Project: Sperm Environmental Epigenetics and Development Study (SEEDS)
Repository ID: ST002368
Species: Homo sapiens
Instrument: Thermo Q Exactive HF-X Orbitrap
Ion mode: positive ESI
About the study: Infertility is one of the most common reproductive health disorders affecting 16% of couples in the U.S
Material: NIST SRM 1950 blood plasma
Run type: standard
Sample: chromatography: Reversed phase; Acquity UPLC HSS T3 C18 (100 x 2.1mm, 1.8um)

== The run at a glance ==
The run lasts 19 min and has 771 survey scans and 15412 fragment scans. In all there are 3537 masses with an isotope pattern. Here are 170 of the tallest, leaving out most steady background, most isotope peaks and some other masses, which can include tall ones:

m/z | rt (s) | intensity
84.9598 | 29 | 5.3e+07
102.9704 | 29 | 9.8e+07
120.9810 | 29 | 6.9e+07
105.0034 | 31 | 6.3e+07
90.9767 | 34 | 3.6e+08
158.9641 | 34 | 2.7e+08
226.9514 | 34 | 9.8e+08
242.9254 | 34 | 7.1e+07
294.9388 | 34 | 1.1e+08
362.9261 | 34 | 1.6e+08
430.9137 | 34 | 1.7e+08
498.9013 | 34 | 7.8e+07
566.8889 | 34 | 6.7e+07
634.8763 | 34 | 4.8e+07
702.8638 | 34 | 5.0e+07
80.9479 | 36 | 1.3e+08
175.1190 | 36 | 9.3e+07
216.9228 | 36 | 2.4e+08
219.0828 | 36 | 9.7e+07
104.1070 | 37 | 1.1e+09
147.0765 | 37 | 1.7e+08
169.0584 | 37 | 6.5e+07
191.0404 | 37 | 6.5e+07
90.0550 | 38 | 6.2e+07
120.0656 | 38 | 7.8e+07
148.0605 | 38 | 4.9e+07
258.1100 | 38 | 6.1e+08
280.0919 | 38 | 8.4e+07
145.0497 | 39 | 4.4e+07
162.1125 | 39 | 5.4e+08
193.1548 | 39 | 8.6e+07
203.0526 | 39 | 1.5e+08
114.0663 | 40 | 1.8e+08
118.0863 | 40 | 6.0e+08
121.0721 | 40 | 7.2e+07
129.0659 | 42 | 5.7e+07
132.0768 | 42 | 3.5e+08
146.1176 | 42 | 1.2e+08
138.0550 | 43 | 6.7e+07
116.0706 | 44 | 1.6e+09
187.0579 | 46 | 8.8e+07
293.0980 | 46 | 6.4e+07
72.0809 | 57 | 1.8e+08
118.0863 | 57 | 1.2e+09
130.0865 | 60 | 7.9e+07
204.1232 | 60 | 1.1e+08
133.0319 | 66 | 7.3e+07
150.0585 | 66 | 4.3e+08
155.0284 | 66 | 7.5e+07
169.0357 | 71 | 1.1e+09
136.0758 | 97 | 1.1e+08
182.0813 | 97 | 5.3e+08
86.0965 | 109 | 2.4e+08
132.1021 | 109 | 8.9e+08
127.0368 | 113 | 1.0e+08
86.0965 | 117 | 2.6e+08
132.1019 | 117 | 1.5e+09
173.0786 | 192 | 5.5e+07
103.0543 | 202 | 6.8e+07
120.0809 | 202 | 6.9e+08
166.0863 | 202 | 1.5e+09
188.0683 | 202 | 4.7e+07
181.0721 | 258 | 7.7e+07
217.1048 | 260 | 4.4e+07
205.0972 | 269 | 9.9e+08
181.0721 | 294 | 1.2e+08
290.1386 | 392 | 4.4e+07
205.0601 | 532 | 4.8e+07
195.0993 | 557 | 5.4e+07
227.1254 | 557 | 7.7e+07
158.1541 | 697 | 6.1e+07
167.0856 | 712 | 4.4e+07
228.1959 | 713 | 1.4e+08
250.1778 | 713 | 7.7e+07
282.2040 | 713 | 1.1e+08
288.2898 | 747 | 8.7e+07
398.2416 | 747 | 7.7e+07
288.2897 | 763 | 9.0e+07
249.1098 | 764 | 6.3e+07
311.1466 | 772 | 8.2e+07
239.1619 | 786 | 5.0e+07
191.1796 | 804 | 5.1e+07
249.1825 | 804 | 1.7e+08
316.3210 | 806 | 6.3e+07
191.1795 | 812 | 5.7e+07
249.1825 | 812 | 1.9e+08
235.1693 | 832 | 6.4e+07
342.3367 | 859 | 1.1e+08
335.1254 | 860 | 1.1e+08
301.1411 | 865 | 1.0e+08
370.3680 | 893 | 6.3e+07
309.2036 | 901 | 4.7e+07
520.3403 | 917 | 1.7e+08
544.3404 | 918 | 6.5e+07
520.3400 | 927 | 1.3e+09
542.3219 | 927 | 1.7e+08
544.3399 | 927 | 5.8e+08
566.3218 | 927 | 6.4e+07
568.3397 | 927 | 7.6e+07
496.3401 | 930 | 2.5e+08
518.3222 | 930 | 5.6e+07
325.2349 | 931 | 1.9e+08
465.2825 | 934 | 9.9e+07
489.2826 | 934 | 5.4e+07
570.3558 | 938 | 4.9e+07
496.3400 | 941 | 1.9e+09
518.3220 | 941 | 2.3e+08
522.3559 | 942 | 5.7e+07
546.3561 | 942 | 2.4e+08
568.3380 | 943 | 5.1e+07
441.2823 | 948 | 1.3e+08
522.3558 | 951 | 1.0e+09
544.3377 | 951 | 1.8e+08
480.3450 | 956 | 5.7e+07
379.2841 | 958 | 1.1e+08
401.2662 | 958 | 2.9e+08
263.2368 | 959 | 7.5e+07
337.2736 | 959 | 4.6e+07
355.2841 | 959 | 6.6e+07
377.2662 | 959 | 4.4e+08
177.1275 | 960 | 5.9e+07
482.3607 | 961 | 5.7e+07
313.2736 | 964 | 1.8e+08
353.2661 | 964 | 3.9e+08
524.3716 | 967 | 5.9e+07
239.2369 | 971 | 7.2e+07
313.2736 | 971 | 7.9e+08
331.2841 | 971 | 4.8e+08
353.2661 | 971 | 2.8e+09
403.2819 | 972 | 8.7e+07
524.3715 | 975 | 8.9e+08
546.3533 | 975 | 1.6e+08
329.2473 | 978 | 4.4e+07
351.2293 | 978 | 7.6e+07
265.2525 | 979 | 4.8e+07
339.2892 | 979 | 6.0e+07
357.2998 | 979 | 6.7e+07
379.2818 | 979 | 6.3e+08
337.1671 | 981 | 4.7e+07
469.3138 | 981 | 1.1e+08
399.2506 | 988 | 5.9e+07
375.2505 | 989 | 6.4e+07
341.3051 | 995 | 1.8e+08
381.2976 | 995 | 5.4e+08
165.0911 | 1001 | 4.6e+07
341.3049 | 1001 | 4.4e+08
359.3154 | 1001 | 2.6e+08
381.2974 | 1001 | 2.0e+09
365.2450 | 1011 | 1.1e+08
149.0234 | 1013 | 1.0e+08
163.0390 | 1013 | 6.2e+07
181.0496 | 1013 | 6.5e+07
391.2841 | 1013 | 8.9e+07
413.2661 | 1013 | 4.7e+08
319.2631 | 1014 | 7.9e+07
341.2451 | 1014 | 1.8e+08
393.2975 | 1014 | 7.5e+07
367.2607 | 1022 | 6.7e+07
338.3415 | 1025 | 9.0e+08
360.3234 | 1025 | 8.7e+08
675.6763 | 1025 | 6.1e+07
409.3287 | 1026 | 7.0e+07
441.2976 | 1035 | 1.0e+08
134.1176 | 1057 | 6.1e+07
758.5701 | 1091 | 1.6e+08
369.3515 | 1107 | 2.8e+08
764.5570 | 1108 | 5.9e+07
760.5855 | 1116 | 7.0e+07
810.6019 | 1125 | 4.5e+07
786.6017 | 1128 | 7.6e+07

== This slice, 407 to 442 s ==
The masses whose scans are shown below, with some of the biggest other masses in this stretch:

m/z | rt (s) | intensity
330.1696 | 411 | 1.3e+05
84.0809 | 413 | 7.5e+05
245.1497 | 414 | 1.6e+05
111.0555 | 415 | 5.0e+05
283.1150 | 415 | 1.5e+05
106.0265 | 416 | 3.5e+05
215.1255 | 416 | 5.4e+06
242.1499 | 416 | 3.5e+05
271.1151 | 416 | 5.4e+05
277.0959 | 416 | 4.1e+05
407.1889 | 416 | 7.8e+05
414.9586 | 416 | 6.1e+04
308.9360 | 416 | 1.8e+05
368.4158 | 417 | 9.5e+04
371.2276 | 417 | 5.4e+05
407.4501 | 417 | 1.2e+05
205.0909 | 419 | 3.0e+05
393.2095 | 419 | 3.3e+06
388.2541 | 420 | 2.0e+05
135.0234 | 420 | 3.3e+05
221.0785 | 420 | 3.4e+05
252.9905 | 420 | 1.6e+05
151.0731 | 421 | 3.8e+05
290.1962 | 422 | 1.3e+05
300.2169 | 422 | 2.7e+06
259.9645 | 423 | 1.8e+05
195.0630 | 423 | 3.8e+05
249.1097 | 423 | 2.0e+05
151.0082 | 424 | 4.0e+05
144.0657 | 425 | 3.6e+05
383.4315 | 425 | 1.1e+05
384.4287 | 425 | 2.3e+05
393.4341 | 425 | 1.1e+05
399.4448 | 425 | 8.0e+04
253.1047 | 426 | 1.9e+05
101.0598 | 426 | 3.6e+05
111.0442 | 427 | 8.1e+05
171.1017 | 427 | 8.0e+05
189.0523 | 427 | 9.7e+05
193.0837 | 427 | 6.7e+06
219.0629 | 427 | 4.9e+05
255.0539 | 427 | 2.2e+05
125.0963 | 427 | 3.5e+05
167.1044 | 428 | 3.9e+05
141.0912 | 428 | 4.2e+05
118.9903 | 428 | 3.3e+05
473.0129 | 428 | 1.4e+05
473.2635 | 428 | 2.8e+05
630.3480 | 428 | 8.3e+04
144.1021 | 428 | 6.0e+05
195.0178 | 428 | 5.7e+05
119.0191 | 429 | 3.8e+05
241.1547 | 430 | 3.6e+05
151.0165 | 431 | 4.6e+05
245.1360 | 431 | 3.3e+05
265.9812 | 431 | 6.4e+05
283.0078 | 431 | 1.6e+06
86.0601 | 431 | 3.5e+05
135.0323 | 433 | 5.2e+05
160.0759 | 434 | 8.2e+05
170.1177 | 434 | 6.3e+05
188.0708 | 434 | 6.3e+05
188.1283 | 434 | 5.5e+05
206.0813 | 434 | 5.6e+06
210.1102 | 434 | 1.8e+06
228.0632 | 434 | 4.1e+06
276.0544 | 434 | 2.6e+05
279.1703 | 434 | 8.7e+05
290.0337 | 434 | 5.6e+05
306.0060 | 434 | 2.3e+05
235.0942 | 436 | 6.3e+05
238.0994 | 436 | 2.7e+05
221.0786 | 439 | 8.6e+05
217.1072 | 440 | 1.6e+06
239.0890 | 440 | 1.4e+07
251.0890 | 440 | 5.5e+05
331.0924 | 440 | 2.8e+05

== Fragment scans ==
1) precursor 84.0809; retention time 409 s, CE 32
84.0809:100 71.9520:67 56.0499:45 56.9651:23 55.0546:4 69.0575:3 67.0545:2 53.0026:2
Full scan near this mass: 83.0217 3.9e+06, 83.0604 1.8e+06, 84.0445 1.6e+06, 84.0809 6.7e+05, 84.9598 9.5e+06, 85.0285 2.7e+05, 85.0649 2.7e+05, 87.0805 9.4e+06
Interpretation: Composition C5H10N+; not identified further. The spectrum may be mixed.

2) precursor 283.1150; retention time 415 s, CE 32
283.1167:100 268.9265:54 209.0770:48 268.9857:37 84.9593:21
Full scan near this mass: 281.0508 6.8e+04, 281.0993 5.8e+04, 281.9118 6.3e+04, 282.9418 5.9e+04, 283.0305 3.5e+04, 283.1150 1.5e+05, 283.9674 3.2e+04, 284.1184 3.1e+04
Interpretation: Ion formula probably C12H20NaO6+. A better scan would help confirm this.

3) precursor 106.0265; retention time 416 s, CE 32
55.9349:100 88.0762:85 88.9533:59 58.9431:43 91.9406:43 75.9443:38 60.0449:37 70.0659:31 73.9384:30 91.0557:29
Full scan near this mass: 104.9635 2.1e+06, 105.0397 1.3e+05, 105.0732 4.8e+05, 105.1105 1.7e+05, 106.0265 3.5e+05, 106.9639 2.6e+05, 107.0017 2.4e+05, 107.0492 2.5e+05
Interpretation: Unassigned. The spectrum may be mixed.

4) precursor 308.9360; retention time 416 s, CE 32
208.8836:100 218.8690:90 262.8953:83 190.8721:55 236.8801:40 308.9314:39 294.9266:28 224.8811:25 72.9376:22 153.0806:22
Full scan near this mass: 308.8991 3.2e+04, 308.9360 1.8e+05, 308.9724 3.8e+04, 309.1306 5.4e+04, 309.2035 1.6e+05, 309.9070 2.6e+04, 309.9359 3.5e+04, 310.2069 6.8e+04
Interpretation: Reads as inorganic or metal-containing ion. The spectrum may be mixed.

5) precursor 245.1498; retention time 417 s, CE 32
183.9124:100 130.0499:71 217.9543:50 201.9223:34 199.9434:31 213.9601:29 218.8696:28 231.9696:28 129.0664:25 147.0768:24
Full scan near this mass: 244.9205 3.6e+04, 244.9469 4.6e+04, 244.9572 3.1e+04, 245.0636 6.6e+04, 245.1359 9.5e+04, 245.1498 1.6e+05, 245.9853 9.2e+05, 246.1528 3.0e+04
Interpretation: Low-mass fragments fit 147.0768 C5H11N2O3+, 130.0499 C5H8NO3+, 129.0664 C5H9N2O2+. The spectrum may be mixed.

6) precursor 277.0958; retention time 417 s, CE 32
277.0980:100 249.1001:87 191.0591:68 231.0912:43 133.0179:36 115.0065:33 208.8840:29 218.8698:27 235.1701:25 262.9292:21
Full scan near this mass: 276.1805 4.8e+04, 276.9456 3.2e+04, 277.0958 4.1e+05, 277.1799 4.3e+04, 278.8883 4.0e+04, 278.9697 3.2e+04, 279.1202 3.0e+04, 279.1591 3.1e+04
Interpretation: Reads as calcium adduct ion (CaC10H21O6+).

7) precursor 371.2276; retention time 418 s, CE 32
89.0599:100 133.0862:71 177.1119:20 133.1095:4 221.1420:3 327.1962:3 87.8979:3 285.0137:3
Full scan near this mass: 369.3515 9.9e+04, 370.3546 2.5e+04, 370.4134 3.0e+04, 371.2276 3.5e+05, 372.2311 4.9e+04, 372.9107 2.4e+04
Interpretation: [M+H]+ of C16H34O9: Octaethylene glycol, OCCOCCOCCOCCOCCOCCOCCOCCO. Likely class: Organooxygen compounds.
Chance of each structure for C16H34O9 [M+H]+:
- Octaethylene glycol, OCCOCCOCCOCCOCCOCCOCCOCCO 0.92
- something else 0.08
Fragment ions:
- m/z 89.0599 C4H9O2+
- m/z 133.0862 C6H13O3+
- m/z 177.1119 C8H17O4+

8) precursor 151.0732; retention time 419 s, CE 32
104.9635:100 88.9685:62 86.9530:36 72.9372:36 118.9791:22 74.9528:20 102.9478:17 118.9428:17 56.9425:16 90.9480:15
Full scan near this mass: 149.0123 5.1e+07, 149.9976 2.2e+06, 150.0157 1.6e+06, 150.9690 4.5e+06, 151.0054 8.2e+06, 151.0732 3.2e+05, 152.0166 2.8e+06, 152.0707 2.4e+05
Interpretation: Ion formula probably C7H12NaO2+. This ion alone may not settle the call. Much of the strong signal is not assigned to this ion. The spectrum may be mixed.

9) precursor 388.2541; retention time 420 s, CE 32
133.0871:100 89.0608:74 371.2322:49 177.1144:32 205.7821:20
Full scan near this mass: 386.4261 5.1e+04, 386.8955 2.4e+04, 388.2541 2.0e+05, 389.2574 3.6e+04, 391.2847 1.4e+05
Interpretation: Composition C16H38NO9+; not identified further. A better scan would help confirm this.

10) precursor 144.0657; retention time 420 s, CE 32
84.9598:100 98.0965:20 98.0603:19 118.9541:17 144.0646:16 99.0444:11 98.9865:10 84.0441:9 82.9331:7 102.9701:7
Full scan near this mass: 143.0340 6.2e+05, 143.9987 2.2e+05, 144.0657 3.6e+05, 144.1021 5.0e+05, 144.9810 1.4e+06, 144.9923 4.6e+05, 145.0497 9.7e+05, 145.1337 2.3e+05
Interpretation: Ion formula probably C6H10NO3+. This spectrum alone may not be enough to confirm it. Much of the strong signal is not assigned to this ion. The spectrum may be mixed.

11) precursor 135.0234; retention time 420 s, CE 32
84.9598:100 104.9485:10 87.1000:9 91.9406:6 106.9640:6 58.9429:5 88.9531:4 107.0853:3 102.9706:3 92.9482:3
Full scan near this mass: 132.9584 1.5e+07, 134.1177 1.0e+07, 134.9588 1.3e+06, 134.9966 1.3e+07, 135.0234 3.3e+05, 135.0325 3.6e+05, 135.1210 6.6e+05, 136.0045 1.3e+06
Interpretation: Reads as inorganic or metal-containing ion. The spectrum may be mixed.

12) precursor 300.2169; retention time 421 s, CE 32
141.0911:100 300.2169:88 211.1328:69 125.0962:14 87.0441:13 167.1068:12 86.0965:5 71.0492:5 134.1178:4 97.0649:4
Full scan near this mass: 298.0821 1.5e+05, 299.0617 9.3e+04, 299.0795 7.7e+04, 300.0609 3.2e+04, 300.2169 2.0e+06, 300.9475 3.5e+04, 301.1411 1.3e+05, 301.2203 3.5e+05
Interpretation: Composition C16H30NO4+; not identified further.
Fragment ions:
- m/z 71.0492 C4H7O+
- m/z 86.0965 C5H12N+
- m/z 87.0441 C4H7O2+
- m/z 125.0962 C8H13O+
- m/z 134.1178 C6H16NO2+
- m/z 141.0911 C8H13O2+
- m/z 167.1068 C10H15O2+
- m/z 211.1328 C12H19O3+ (C4H11NO lost)
- m/z 300.2169 precursor

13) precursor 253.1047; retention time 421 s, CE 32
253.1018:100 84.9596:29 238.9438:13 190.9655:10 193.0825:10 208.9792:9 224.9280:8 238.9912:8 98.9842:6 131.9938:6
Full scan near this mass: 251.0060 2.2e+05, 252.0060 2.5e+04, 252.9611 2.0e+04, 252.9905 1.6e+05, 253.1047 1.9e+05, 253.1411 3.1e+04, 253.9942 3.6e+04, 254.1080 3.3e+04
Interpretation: Reads as inorganic or metal-containing ion. The spectrum may be mixed.

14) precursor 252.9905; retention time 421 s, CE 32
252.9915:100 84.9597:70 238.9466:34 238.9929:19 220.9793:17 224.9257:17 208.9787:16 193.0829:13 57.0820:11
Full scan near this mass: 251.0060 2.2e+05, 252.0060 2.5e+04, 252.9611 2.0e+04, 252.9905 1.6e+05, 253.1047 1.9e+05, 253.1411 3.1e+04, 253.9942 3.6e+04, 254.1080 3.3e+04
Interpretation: Reads as inorganic or metal-containing ion. The spectrum may be mixed.

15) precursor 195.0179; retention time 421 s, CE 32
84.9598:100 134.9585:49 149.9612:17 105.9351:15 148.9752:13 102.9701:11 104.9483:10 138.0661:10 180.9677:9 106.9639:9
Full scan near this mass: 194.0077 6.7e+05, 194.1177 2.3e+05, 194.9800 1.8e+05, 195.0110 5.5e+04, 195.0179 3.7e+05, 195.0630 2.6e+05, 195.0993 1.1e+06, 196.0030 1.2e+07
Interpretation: Reads as inorganic or metal-containing ion. The spectrum may be mixed.

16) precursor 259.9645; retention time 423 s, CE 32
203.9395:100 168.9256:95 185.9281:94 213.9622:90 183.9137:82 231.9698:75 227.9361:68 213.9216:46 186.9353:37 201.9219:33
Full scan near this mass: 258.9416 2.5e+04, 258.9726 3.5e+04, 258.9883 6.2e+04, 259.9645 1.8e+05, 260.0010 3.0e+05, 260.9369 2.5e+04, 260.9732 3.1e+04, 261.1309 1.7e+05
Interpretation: Precursor loses CO to 231.9698, C2H6O to 213.9216. The spectrum may be mixed.

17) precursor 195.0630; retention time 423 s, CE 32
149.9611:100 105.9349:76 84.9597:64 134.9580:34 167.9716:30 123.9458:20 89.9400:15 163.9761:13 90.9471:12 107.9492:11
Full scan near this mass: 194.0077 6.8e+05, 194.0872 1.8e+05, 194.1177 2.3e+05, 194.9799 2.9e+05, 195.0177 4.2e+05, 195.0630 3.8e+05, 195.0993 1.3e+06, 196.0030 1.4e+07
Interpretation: Reads as inorganic or metal-containing ion. The spectrum may be mixed.

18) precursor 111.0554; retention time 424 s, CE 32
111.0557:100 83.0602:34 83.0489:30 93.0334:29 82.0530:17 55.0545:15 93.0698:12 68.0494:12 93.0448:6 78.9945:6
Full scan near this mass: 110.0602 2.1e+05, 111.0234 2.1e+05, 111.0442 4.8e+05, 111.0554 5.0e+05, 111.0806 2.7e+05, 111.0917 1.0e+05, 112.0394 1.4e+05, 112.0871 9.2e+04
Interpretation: Ion C5H7N2O+, likely [M+H]+ of C5H6N2O; structure open. The spectrum may be mixed.

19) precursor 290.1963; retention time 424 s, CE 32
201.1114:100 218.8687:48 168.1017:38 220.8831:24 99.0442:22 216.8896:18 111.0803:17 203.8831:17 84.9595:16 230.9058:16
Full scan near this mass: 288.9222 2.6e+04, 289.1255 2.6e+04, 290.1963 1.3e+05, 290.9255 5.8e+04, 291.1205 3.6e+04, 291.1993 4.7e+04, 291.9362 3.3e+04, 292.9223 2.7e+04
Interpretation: Low-mass fragments fit 111.0803 C7H11O+, 99.0442 C5H7O2+.

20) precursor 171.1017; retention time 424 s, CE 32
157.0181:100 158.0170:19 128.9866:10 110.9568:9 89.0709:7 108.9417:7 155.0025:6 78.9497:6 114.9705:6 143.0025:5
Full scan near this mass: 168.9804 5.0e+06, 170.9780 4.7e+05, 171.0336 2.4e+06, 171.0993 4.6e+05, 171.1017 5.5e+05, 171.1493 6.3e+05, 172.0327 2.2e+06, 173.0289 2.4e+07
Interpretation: Ion formula probably C9H15O3+. This ion alone may not settle the call. Much of the strong signal is not assigned to this ion. The spectrum may be mixed.

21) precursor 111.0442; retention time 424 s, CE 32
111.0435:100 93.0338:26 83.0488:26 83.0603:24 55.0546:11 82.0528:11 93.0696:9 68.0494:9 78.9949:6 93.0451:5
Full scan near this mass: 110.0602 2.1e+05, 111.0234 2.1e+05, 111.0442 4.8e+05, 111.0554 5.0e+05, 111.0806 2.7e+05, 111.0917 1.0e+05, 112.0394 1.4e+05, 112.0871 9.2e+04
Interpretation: Ion C6H7O2+, likely [M+H]+ of C6H6O2; structure open. The spectrum may be mixed.

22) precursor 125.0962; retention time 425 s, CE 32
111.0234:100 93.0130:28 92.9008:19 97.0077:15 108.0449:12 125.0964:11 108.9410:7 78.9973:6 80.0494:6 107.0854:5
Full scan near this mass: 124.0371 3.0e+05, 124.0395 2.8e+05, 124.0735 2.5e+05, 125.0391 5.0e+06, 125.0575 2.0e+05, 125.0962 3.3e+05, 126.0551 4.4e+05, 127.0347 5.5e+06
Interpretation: Ion formula probably C8H13O+. Possibly formed in the source. Much of the strong signal is not assigned to this ion. The spectrum may be mixed.

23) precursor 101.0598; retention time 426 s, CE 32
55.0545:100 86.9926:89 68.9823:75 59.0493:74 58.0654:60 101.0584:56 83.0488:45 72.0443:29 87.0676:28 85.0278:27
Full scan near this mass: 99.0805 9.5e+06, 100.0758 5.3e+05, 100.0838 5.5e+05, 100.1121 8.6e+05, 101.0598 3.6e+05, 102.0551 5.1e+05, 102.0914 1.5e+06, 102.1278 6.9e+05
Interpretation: [M+H]+ of C5H8O2; best candidate, uncertain: Acetylacetone, CC(=O)CC(C)=O. The spectrum may be mixed.

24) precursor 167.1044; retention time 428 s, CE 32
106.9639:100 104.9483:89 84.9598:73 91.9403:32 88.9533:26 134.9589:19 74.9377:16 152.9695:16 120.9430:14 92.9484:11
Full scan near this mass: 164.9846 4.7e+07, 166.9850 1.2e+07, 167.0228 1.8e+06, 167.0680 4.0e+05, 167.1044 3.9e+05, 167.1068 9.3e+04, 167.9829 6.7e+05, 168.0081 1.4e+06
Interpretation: Reads as inorganic or metal-containing ion. The spectrum may be mixed.

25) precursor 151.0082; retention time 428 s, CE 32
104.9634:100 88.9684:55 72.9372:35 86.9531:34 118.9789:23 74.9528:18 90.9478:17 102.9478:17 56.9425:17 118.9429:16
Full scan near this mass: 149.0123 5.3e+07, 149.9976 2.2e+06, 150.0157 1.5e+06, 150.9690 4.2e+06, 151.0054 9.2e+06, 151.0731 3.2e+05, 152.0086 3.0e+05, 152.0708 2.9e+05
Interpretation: Reads as inorganic or metal-containing ion.

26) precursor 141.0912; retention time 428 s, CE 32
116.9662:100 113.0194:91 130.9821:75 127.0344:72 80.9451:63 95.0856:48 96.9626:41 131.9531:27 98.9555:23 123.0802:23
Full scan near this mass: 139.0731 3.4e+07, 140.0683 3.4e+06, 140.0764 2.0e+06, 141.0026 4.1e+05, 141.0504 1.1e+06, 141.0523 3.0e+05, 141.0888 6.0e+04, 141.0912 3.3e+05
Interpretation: Composition C8H13O2+; not identified further. Possibly formed in the source. Much of the strong signal is not assigned to this ion. The spectrum may be mixed.

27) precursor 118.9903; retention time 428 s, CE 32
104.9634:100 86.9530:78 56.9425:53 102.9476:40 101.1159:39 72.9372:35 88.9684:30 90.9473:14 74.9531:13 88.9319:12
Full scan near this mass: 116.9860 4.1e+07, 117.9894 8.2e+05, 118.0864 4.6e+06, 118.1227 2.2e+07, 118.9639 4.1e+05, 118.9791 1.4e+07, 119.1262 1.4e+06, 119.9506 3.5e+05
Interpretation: Reads as inorganic or metal-containing ion. The spectrum may be mixed.

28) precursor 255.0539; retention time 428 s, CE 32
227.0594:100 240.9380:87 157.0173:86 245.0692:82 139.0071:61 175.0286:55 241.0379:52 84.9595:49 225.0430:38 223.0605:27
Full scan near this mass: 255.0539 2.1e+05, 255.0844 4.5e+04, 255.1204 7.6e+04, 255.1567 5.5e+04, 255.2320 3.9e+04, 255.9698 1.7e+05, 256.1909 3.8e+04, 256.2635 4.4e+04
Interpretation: Precursor loses CO to 227.0594, CH2O to 225.0430. The spectrum may be mixed.

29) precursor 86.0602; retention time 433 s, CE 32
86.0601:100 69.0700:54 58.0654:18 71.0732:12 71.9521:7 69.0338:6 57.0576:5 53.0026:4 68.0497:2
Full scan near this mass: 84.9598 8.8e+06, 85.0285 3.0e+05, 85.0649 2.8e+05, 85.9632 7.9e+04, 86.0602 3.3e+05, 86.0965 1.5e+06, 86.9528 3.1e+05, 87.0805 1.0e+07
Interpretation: Composition C4H8NO+; not identified further. Possibly formed in the source. The spectrum may be mixed.

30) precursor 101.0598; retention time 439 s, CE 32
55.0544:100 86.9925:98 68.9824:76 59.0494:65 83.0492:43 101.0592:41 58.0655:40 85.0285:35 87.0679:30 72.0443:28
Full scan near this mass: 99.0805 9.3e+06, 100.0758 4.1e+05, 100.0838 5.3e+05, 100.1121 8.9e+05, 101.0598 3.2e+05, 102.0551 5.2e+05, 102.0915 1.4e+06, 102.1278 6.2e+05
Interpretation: [M+H]+ of C5H8O2; best candidate, uncertain: Acetylacetone, CC(=O)CC(C)=O. The spectrum may be mixed.

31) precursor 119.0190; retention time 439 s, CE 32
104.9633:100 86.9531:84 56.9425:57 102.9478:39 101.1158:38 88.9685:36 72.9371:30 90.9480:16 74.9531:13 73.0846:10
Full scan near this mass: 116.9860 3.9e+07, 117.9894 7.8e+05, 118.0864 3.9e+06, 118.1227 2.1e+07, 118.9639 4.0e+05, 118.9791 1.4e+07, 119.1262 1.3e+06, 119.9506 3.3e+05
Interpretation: Reads as inorganic or metal-containing ion. The spectrum may be mixed.

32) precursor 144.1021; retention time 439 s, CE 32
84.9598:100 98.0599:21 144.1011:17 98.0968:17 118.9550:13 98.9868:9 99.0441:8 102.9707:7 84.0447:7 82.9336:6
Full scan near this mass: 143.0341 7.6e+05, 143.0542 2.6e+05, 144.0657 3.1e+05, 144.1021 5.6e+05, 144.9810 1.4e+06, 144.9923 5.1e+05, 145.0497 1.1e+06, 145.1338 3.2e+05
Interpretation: Composition C7H14NO2+; not identified further. Much of the strong signal is not assigned to this ion. The spectrum may be mixed.

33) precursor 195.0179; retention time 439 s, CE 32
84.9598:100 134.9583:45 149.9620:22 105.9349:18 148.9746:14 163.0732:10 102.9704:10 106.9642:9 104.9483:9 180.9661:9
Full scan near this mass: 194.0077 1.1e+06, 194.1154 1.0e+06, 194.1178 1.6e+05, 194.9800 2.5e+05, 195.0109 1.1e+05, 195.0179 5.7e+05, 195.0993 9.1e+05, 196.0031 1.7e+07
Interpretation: Reads as inorganic or metal-containing ion. The spectrum may be mixed.

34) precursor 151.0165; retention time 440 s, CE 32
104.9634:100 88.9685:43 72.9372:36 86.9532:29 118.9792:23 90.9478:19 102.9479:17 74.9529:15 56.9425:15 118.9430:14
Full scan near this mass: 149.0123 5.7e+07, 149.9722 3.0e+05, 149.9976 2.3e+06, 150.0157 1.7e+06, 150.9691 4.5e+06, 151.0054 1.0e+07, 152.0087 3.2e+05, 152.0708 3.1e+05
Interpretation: Reads as inorganic or metal-containing ion. The spectrum may be mixed.

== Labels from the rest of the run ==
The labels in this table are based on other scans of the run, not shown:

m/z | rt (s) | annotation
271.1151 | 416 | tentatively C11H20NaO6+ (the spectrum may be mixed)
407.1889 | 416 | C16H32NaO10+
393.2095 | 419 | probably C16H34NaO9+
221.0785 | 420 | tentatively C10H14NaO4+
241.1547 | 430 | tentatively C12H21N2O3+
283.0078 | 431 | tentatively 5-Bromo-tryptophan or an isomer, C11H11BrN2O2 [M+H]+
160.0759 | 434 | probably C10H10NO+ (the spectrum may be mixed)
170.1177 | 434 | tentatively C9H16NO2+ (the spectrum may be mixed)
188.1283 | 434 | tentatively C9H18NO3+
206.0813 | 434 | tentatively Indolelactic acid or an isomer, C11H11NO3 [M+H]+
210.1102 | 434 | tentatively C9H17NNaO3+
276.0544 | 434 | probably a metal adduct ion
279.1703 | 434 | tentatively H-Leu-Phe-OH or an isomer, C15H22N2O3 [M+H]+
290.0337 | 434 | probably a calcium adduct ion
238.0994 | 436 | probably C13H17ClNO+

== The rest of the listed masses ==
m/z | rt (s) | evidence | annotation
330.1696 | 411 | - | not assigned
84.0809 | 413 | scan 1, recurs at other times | probably C5H10N+ (the spectrum may be mixed) (perhaps background, or a peak's tail)
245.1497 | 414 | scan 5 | not assigned
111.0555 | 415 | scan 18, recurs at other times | probably C5H6N2O [M+H]+ (the spectrum may be mixed) (perhaps background, or a peak's tail)
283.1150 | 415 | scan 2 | tentatively C12H20NaO6+
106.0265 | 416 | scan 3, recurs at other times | not assigned (perhaps background, or a peak's tail)
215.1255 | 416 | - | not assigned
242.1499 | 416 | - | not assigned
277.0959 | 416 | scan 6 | probably a calcium adduct ion
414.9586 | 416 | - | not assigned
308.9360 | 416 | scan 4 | probably an inorganic or metal-containing ion
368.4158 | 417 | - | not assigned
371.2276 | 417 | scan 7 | Octaethylene glycol, C16H34O9 [M+H]+, usually a lab contaminant
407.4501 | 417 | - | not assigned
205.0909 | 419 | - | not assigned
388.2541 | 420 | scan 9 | probably C16H38NO9+
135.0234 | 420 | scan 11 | probably an inorganic or metal-containing ion
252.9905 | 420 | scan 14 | probably an inorganic or metal-containing ion
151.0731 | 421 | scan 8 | tentatively C7H12NaO2+ (the spectrum may be mixed)
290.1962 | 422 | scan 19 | not assigned
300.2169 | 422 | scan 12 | C16H30NO4+
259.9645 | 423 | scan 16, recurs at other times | not assigned (perhaps background, or a peak's tail)
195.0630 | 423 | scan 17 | probably an inorganic or metal-containing ion
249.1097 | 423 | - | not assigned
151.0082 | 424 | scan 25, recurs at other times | probably an inorganic or metal-containing ion (perhaps background, or a peak's tail)
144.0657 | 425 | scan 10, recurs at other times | tentatively C6H10NO3+ (the spectrum may be mixed) (perhaps background, or a peak's tail)
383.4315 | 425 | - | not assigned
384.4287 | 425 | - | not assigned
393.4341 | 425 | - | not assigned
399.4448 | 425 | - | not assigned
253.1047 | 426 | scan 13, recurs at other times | probably an inorganic or metal-containing ion (perhaps background, or a peak's tail)
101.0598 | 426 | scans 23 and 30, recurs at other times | tentatively Acetylacetone, C5H8O2 [M+H]+ (the spectrum may be mixed) (perhaps background, or a peak's tail)
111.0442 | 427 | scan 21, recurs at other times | probably C6H6O2 [M+H]+ (the spectrum may be mixed) (perhaps background, or a peak's tail)
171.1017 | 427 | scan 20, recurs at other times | tentatively C9H15O3+ (the spectrum may be mixed) (perhaps background, or a peak's tail)
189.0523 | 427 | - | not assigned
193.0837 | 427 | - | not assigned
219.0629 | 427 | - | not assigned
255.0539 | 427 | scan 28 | not assigned
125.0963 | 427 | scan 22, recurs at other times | tentatively C8H13O+ (the spectrum may be mixed) (perhaps background, or a peak's tail)
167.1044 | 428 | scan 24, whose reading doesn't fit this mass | not assigned
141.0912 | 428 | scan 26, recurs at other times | probably C8H13O2+ (the spectrum may be mixed) (perhaps background, or a peak's tail)
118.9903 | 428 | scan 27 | probably an inorganic or metal-containing ion
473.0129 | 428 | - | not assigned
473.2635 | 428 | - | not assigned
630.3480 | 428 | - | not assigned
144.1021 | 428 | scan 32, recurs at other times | probably C7H14NO2+ (the spectrum may be mixed) (perhaps background, or a peak's tail)
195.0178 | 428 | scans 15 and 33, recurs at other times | probably an inorganic or metal-containing ion (perhaps background, or a peak's tail)
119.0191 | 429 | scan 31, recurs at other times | probably an inorganic or metal-containing ion (perhaps background, or a peak's tail)
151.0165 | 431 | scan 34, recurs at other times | probably an inorganic or metal-containing ion (perhaps background, or a peak's tail)
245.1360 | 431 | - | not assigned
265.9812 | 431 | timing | probably [M+H-NH3]+ of the molecule that gives 283.0078 (tentatively 5-Bromo-tryptophan or an isomer)
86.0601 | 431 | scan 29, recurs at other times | probably C4H8NO+ (the spectrum may be mixed) (perhaps background, or a peak's tail)
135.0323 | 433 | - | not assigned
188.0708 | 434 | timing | probably [M+H-H2O]+ of the molecule that gives 206.0813 (tentatively Indolelactic acid or an isomer)
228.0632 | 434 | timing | probably [M+Na]+ of the molecule that gives 206.0813 (tentatively Indolelactic acid or an isomer)
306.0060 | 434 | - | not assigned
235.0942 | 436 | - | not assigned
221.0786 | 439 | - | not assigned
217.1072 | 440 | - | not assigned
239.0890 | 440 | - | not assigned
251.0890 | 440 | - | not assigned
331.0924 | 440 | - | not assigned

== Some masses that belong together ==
- At 431 s, 2 masses probably come from one molecule, tentatively 5-Bromo-tryptophan or an isomer (C11H11BrN2O2): 283.0078 [M+H]+ and 265.9812 [M+H-NH3]+.
- At 434 s, 3 masses probably come from one molecule, tentatively Indolelactic acid or an isomer (C11H11NO3): 206.0813 [M+H]+, 228.0632 [M+Na]+ and 188.0708 [M+H-H2O]+.